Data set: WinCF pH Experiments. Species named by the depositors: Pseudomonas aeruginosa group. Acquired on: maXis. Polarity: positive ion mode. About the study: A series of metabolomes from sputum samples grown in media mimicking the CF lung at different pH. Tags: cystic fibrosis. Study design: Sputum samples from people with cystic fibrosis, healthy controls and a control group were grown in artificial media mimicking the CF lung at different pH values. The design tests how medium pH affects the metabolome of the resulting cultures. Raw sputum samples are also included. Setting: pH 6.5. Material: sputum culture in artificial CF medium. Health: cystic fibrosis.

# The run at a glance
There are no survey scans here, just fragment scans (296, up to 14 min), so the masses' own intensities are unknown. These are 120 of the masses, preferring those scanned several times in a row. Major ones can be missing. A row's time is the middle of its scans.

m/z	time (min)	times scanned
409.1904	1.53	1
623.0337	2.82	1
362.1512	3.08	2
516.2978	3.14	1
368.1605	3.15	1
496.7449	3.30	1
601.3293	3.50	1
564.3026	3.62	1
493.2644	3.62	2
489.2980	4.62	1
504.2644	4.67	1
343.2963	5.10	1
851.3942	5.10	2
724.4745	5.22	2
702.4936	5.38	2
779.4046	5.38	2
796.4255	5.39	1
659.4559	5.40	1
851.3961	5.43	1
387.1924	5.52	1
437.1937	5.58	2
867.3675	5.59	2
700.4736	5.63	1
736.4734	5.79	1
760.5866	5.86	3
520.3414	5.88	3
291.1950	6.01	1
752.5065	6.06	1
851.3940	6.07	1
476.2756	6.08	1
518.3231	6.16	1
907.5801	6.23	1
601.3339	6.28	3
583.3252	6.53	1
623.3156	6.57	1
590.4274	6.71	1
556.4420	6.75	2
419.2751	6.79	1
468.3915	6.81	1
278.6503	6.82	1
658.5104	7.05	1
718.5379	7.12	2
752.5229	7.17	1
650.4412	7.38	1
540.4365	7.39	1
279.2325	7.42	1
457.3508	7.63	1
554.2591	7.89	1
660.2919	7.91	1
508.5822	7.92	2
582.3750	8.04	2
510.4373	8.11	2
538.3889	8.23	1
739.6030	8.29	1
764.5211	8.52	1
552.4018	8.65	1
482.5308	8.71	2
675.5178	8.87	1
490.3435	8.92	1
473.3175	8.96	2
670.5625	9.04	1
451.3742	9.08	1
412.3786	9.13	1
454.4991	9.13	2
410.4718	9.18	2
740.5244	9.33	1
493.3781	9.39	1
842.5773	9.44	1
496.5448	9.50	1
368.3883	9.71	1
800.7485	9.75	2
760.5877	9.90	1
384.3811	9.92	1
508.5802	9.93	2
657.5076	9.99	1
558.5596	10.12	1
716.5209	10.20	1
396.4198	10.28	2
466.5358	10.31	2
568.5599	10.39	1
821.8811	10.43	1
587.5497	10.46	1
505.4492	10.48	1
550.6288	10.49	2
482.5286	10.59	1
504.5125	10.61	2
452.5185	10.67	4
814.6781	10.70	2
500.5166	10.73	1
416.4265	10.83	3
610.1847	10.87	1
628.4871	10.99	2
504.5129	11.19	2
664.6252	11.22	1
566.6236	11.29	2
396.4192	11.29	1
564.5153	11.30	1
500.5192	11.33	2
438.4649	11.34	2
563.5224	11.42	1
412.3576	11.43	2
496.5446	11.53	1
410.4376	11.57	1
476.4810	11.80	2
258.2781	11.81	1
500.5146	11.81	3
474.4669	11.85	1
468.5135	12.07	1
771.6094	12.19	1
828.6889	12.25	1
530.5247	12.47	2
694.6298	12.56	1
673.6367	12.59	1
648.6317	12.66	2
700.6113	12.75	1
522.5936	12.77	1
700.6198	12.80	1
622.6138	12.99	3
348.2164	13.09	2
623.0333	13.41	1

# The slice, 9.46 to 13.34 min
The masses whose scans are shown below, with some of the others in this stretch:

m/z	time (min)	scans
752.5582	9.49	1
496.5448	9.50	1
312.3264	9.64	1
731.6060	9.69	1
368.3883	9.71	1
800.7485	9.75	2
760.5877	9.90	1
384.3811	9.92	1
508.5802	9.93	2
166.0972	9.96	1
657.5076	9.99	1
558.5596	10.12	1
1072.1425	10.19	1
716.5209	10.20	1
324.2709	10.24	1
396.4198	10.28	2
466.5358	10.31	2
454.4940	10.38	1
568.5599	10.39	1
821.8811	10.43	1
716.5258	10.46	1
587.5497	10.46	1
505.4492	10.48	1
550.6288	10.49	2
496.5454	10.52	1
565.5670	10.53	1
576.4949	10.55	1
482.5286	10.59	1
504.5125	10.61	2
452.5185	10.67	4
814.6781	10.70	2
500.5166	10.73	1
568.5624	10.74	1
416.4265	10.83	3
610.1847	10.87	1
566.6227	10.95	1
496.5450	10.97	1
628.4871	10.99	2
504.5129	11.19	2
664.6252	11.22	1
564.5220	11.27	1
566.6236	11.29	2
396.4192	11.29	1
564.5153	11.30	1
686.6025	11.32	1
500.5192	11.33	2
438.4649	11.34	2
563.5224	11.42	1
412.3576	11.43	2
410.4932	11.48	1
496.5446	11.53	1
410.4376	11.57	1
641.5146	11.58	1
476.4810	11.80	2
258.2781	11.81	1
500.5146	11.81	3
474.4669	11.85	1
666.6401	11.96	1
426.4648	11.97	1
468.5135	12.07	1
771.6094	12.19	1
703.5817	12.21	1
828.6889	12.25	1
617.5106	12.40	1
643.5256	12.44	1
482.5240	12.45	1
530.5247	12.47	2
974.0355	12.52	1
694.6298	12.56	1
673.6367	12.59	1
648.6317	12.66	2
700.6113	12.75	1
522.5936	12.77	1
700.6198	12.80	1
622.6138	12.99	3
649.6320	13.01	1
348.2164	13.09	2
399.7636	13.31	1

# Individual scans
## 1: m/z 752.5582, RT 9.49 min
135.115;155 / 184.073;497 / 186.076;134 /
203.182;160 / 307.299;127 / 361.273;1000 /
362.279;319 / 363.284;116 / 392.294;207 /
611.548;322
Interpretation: The ion is C43H79NO7P+.
Peak assignments:
- 184.073 C5H15NO4P+
- 307.299 C21H39O+
- 361.273 C23H37O3+
- 362.279 C19H41NO3P+

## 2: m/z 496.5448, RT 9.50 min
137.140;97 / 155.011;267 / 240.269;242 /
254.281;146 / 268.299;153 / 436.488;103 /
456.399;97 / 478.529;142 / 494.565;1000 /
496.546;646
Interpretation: Best ion formula, uncertain: C33H70NO+. A better scan would help confirm this.

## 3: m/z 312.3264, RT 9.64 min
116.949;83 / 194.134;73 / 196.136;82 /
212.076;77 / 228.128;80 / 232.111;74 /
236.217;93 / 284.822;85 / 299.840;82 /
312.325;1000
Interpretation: Best ion formula, uncertain: C20H42NO+.

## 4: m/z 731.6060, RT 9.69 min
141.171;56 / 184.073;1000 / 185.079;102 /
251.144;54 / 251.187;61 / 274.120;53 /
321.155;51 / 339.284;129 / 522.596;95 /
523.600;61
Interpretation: [M+H]+ of SM 36:1;O2, C41H83N2O6P (rule-based lipid annotation). Only the total of carbons and double bonds is known.
Peak assignments:
- 184.073 C5H15NO4P+
- 251.144 C18H19O+
- 274.120 C12H21NO4P+
- 522.596 C36H76N+

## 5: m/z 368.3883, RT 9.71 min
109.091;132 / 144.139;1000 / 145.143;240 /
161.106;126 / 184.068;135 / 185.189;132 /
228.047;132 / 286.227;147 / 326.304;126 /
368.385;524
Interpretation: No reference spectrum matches. Formula candidates: C24H50NO+ 0.17. Low-mass fragments fit 144.139 C8H18NO+.

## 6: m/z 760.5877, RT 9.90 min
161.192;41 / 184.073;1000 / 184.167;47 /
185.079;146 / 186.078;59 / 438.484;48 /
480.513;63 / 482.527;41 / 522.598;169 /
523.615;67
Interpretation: PC 34:1, C42H82NO8P, [M+H]+; phosphatidylcholine by its class-specific fragments.
Peak assignments:
- 184.073 C5H15NO4P+
- 480.513 C32H66NO+
- 482.527 C32H68NO+
- 522.598 C36H76N+

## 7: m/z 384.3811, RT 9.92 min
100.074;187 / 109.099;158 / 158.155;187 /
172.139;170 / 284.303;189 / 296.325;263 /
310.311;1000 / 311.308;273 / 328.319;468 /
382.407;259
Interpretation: The ion is C24H50NO2+. A better scan would help confirm this. Much of the strong signal is not assigned to this ion.

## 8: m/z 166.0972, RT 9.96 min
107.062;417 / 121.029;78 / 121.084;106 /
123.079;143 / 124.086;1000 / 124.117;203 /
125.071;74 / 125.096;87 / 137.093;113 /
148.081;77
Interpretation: Best ion formula, uncertain: C8H12N3O+.
Peak assignments:
- 123.079 C6H9N3+•
- 124.086 C6H10N3+ loss of C2H2O
- 125.071 C6H9N2O+ loss of C2H3N
Ranked candidates for C8H11N3O [M+H]+:
- CC(=O)Nc1ccc(C)c(N)n1 (in silico) 0.04
- CC(=O)Nc1cc(C)cc(N)n1 (in silico) 0.03
- CC(=O)Nc1nc(N)ccc1C (in silico) 0.03
- something else 0.90

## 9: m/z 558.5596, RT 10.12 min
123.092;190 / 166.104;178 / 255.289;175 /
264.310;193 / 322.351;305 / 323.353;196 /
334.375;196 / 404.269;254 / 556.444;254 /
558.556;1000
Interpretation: Best ion formula, uncertain: C36H73NNaO+. Another ion of the same compound would help confirm this. Much of the strong signal is not assigned to this ion.

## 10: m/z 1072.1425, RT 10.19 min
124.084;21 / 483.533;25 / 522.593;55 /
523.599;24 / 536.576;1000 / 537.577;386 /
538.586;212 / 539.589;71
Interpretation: Best ion formula, uncertain: C72H147N2O2+. Another ion of the same compound would help confirm this. Much of the strong signal is not assigned to this ion.

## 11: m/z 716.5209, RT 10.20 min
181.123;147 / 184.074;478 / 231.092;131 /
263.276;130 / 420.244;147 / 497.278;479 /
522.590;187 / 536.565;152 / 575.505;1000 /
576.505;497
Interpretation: The ion is C39H75NO8P+.
Peak assignments:
- 181.123 C11H17O2+
- 184.074 C5H15NO4P+
- 575.505 C37H67O4+

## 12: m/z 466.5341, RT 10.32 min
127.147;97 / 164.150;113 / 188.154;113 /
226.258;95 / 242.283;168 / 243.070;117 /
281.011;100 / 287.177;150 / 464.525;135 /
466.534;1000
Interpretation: Best ion formula, uncertain: C32H68N+.

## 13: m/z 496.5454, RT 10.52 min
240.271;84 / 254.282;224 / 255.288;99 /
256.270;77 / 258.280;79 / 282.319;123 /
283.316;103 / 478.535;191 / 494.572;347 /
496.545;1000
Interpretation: Best ion formula, uncertain: C33H70NO+.

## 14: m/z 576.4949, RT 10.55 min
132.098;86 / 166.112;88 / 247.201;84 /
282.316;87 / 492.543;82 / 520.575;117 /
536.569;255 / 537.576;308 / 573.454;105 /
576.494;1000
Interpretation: Best ion formula, uncertain: C34H67NNaO4+. Another ion of the same compound would help confirm this.

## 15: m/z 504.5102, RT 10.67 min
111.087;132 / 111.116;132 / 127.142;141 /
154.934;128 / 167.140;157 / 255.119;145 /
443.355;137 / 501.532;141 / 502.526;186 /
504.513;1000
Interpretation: Best ion formula, uncertain: C32H67NNaO+. Another ion of the same compound would help confirm this. Much of the strong signal is not assigned to this ion.

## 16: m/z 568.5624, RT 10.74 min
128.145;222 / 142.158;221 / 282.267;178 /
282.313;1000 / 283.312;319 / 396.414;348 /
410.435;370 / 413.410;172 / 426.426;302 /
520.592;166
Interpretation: Best ion formula, uncertain: C36H74NO3+. A better scan would help confirm this. Much of the strong signal is not assigned to this ion.

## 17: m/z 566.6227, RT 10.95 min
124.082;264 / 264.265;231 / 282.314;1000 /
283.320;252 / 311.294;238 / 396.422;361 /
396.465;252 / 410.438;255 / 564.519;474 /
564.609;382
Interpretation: Best ion formula, uncertain: C38H80NO+. Much of the strong signal is not assigned to this ion.

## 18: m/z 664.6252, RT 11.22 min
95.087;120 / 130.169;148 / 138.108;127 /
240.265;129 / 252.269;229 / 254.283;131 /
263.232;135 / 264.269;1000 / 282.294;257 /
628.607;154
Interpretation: Best ion formula, uncertain: C42H82NO4+.

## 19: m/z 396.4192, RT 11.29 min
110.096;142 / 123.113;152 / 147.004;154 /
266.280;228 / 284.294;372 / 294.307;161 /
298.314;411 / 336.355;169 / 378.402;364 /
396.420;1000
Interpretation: Best ion formula, uncertain: C26H54NO+. Much of the strong signal is not assigned to this ion.

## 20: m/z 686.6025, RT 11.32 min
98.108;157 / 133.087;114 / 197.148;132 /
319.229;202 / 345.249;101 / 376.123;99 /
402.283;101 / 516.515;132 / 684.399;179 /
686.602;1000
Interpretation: Best ion formula, uncertain: C42H81NNaO4+. Another ion of the same compound would help confirm this.

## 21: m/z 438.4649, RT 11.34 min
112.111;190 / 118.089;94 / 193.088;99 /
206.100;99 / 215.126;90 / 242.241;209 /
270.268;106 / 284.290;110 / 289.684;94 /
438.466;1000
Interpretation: Best ion formula, uncertain: C29H60NO+. A better scan would help confirm this.

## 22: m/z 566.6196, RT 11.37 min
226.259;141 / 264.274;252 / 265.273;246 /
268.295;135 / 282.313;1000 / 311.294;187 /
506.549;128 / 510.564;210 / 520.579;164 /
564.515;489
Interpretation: Best ion formula, uncertain: C38H80NO+. A better scan would help confirm this. Much of the strong signal is not assigned to this ion.

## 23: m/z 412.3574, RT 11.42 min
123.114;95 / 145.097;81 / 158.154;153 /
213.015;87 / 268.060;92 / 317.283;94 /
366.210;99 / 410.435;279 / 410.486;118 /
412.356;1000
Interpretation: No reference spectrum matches. No confident formula. Low-mass fragments fit 158.154 C9H20NO+.

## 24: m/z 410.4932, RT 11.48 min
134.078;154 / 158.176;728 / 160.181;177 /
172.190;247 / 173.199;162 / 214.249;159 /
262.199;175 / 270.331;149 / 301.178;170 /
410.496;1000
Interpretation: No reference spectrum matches. No confident formula. Low-mass fragments fit 160.181 C8H22N3+.

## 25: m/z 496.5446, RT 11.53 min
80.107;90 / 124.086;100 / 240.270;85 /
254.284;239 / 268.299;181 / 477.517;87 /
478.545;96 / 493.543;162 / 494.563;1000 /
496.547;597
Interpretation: Best ion formula, uncertain: C33H70NO+. A better scan would help confirm this.

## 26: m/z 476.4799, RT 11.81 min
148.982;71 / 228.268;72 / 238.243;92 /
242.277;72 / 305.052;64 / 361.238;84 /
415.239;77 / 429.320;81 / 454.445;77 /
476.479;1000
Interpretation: Best ion formula, uncertain: C30H63NNaO+. Another ion of the same compound would help confirm this.

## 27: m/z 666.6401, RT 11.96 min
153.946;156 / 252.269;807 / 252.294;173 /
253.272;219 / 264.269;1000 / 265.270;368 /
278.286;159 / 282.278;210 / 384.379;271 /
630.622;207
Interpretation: Likely formula C42H83NO4 ([M+H]+, ion C42H84NO4+). Much of the strong signal is not assigned to this ion.

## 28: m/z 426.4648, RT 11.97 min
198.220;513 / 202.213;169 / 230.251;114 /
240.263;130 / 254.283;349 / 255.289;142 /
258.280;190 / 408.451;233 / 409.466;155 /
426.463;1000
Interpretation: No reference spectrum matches. No confident formula.

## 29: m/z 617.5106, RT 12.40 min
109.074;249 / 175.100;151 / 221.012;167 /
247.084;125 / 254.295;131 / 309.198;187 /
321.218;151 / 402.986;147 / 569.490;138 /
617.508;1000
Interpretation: Best ion formula, uncertain: C37H70NaO5+. Another ion of the same compound would help confirm this.

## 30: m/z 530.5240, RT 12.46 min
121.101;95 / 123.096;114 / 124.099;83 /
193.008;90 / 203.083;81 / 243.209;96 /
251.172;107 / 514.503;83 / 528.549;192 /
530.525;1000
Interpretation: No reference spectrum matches. No confident formula. Low-mass fragments fit 121.101 C9H13+.

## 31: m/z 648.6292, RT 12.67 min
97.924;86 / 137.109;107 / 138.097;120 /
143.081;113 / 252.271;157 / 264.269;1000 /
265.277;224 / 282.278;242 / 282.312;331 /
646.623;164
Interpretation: Cer 18:1;O2/24:1, C42H81NO3, [M+H]+; ceramide by its class-specific fragments.
Peak assignments:
- 264.269 C18H34N+
- 282.278 C18H36NO+

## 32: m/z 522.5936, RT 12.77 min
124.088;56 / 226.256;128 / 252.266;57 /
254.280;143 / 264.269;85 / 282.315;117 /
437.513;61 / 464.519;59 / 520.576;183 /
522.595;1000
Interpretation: Best ion formula, uncertain: C36H76N+. A better scan would help confirm this.

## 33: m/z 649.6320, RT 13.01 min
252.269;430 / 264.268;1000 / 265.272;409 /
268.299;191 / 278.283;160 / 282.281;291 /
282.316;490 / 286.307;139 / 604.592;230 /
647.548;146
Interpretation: Best ion formula, uncertain: C42H82NO3+. The selected precursor is its M+1 isotope peak.

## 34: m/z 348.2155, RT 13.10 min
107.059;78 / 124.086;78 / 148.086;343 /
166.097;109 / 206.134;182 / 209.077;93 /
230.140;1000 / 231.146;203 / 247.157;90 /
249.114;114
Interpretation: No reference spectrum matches. No confident formula. Low-mass fragments fit 148.086 C8H10N3+, 124.086 C6H10N3+.

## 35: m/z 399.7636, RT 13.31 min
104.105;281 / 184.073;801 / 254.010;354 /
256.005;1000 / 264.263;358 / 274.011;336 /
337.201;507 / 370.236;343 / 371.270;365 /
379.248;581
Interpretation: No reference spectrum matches. No confident formula.

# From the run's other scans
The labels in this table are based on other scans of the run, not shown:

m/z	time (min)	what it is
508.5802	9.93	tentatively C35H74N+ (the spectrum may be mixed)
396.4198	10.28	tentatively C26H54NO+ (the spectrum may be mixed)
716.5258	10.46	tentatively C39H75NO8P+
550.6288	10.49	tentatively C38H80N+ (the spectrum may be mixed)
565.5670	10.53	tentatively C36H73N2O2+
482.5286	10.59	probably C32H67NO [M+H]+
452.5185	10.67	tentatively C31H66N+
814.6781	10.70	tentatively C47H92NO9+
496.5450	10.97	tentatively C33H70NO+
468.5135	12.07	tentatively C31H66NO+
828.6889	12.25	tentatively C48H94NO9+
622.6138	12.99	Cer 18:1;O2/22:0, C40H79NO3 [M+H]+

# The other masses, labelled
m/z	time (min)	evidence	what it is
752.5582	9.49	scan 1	C43H79NO7P+
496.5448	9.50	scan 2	tentatively C33H70NO+
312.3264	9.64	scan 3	tentatively C20H42NO+
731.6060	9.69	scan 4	SM 36:1;O2, C41H83N2O6P [M+H]+
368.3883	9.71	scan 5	unlabelled
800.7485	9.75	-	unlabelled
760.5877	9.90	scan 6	PC 34:1, C42H82NO8P [M+H]+
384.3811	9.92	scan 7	probably C24H50NO2+ (the spectrum may be mixed)
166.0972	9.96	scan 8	tentatively C8H12N3O+
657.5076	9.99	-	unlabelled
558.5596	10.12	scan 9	tentatively C36H73NNaO+ (the spectrum may be mixed)
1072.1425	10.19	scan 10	tentatively C72H147N2O2+ (the spectrum may be mixed)
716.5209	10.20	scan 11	C39H75NO8P+
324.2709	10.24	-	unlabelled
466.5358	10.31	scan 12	tentatively C32H68N+
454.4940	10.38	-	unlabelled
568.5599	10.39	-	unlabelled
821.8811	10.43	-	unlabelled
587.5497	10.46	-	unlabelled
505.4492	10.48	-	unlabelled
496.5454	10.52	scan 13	tentatively C33H70NO+
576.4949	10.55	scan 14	tentatively C34H67NNaO4+
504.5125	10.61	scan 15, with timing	probably [M+Na]+ of the molecule that gives 482.5286 (C32H67NO)
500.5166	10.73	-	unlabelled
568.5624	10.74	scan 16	tentatively C36H74NO3+ (the spectrum may be mixed)
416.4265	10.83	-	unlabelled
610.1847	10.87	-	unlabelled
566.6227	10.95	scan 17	tentatively C38H80NO+ (the spectrum may be mixed)
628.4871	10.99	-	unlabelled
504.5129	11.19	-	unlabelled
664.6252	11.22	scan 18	tentatively C42H82NO4+
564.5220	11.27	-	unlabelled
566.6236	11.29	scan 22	tentatively C38H80NO+ (the spectrum may be mixed)
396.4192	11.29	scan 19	tentatively C26H54NO+ (the spectrum may be mixed)
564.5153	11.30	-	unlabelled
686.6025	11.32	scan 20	tentatively C42H81NNaO4+
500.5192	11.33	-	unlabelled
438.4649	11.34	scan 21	tentatively C29H60NO+
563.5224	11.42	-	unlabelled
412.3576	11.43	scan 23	unlabelled
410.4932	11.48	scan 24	unlabelled
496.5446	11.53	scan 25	tentatively C33H70NO+
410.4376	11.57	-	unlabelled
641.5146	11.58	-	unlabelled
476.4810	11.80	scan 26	tentatively C30H63NNaO+
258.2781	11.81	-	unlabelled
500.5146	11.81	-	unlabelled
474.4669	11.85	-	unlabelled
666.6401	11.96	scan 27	probably C42H83NO4 [M+H]+ (the spectrum may be mixed)
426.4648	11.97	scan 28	unlabelled
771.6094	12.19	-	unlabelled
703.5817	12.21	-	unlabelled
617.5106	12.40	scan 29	tentatively C37H70NaO5+
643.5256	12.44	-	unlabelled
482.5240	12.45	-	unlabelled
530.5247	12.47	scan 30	unlabelled
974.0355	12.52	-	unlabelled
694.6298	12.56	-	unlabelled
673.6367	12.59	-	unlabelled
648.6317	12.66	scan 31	Cer 18:1;O2/24:1, C42H81NO3 [M+H]+
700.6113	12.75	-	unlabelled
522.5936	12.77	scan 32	tentatively C36H76N+
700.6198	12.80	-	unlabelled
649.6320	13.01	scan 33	perhaps an isotope peak of C42H82NO3+
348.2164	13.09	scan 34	unlabelled
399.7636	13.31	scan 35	unlabelled

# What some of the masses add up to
- At 10.59 min, 2 masses probably come from one molecule, C32H67NO: 482.5286 [M+H]+ and 504.5125 [M+Na]+.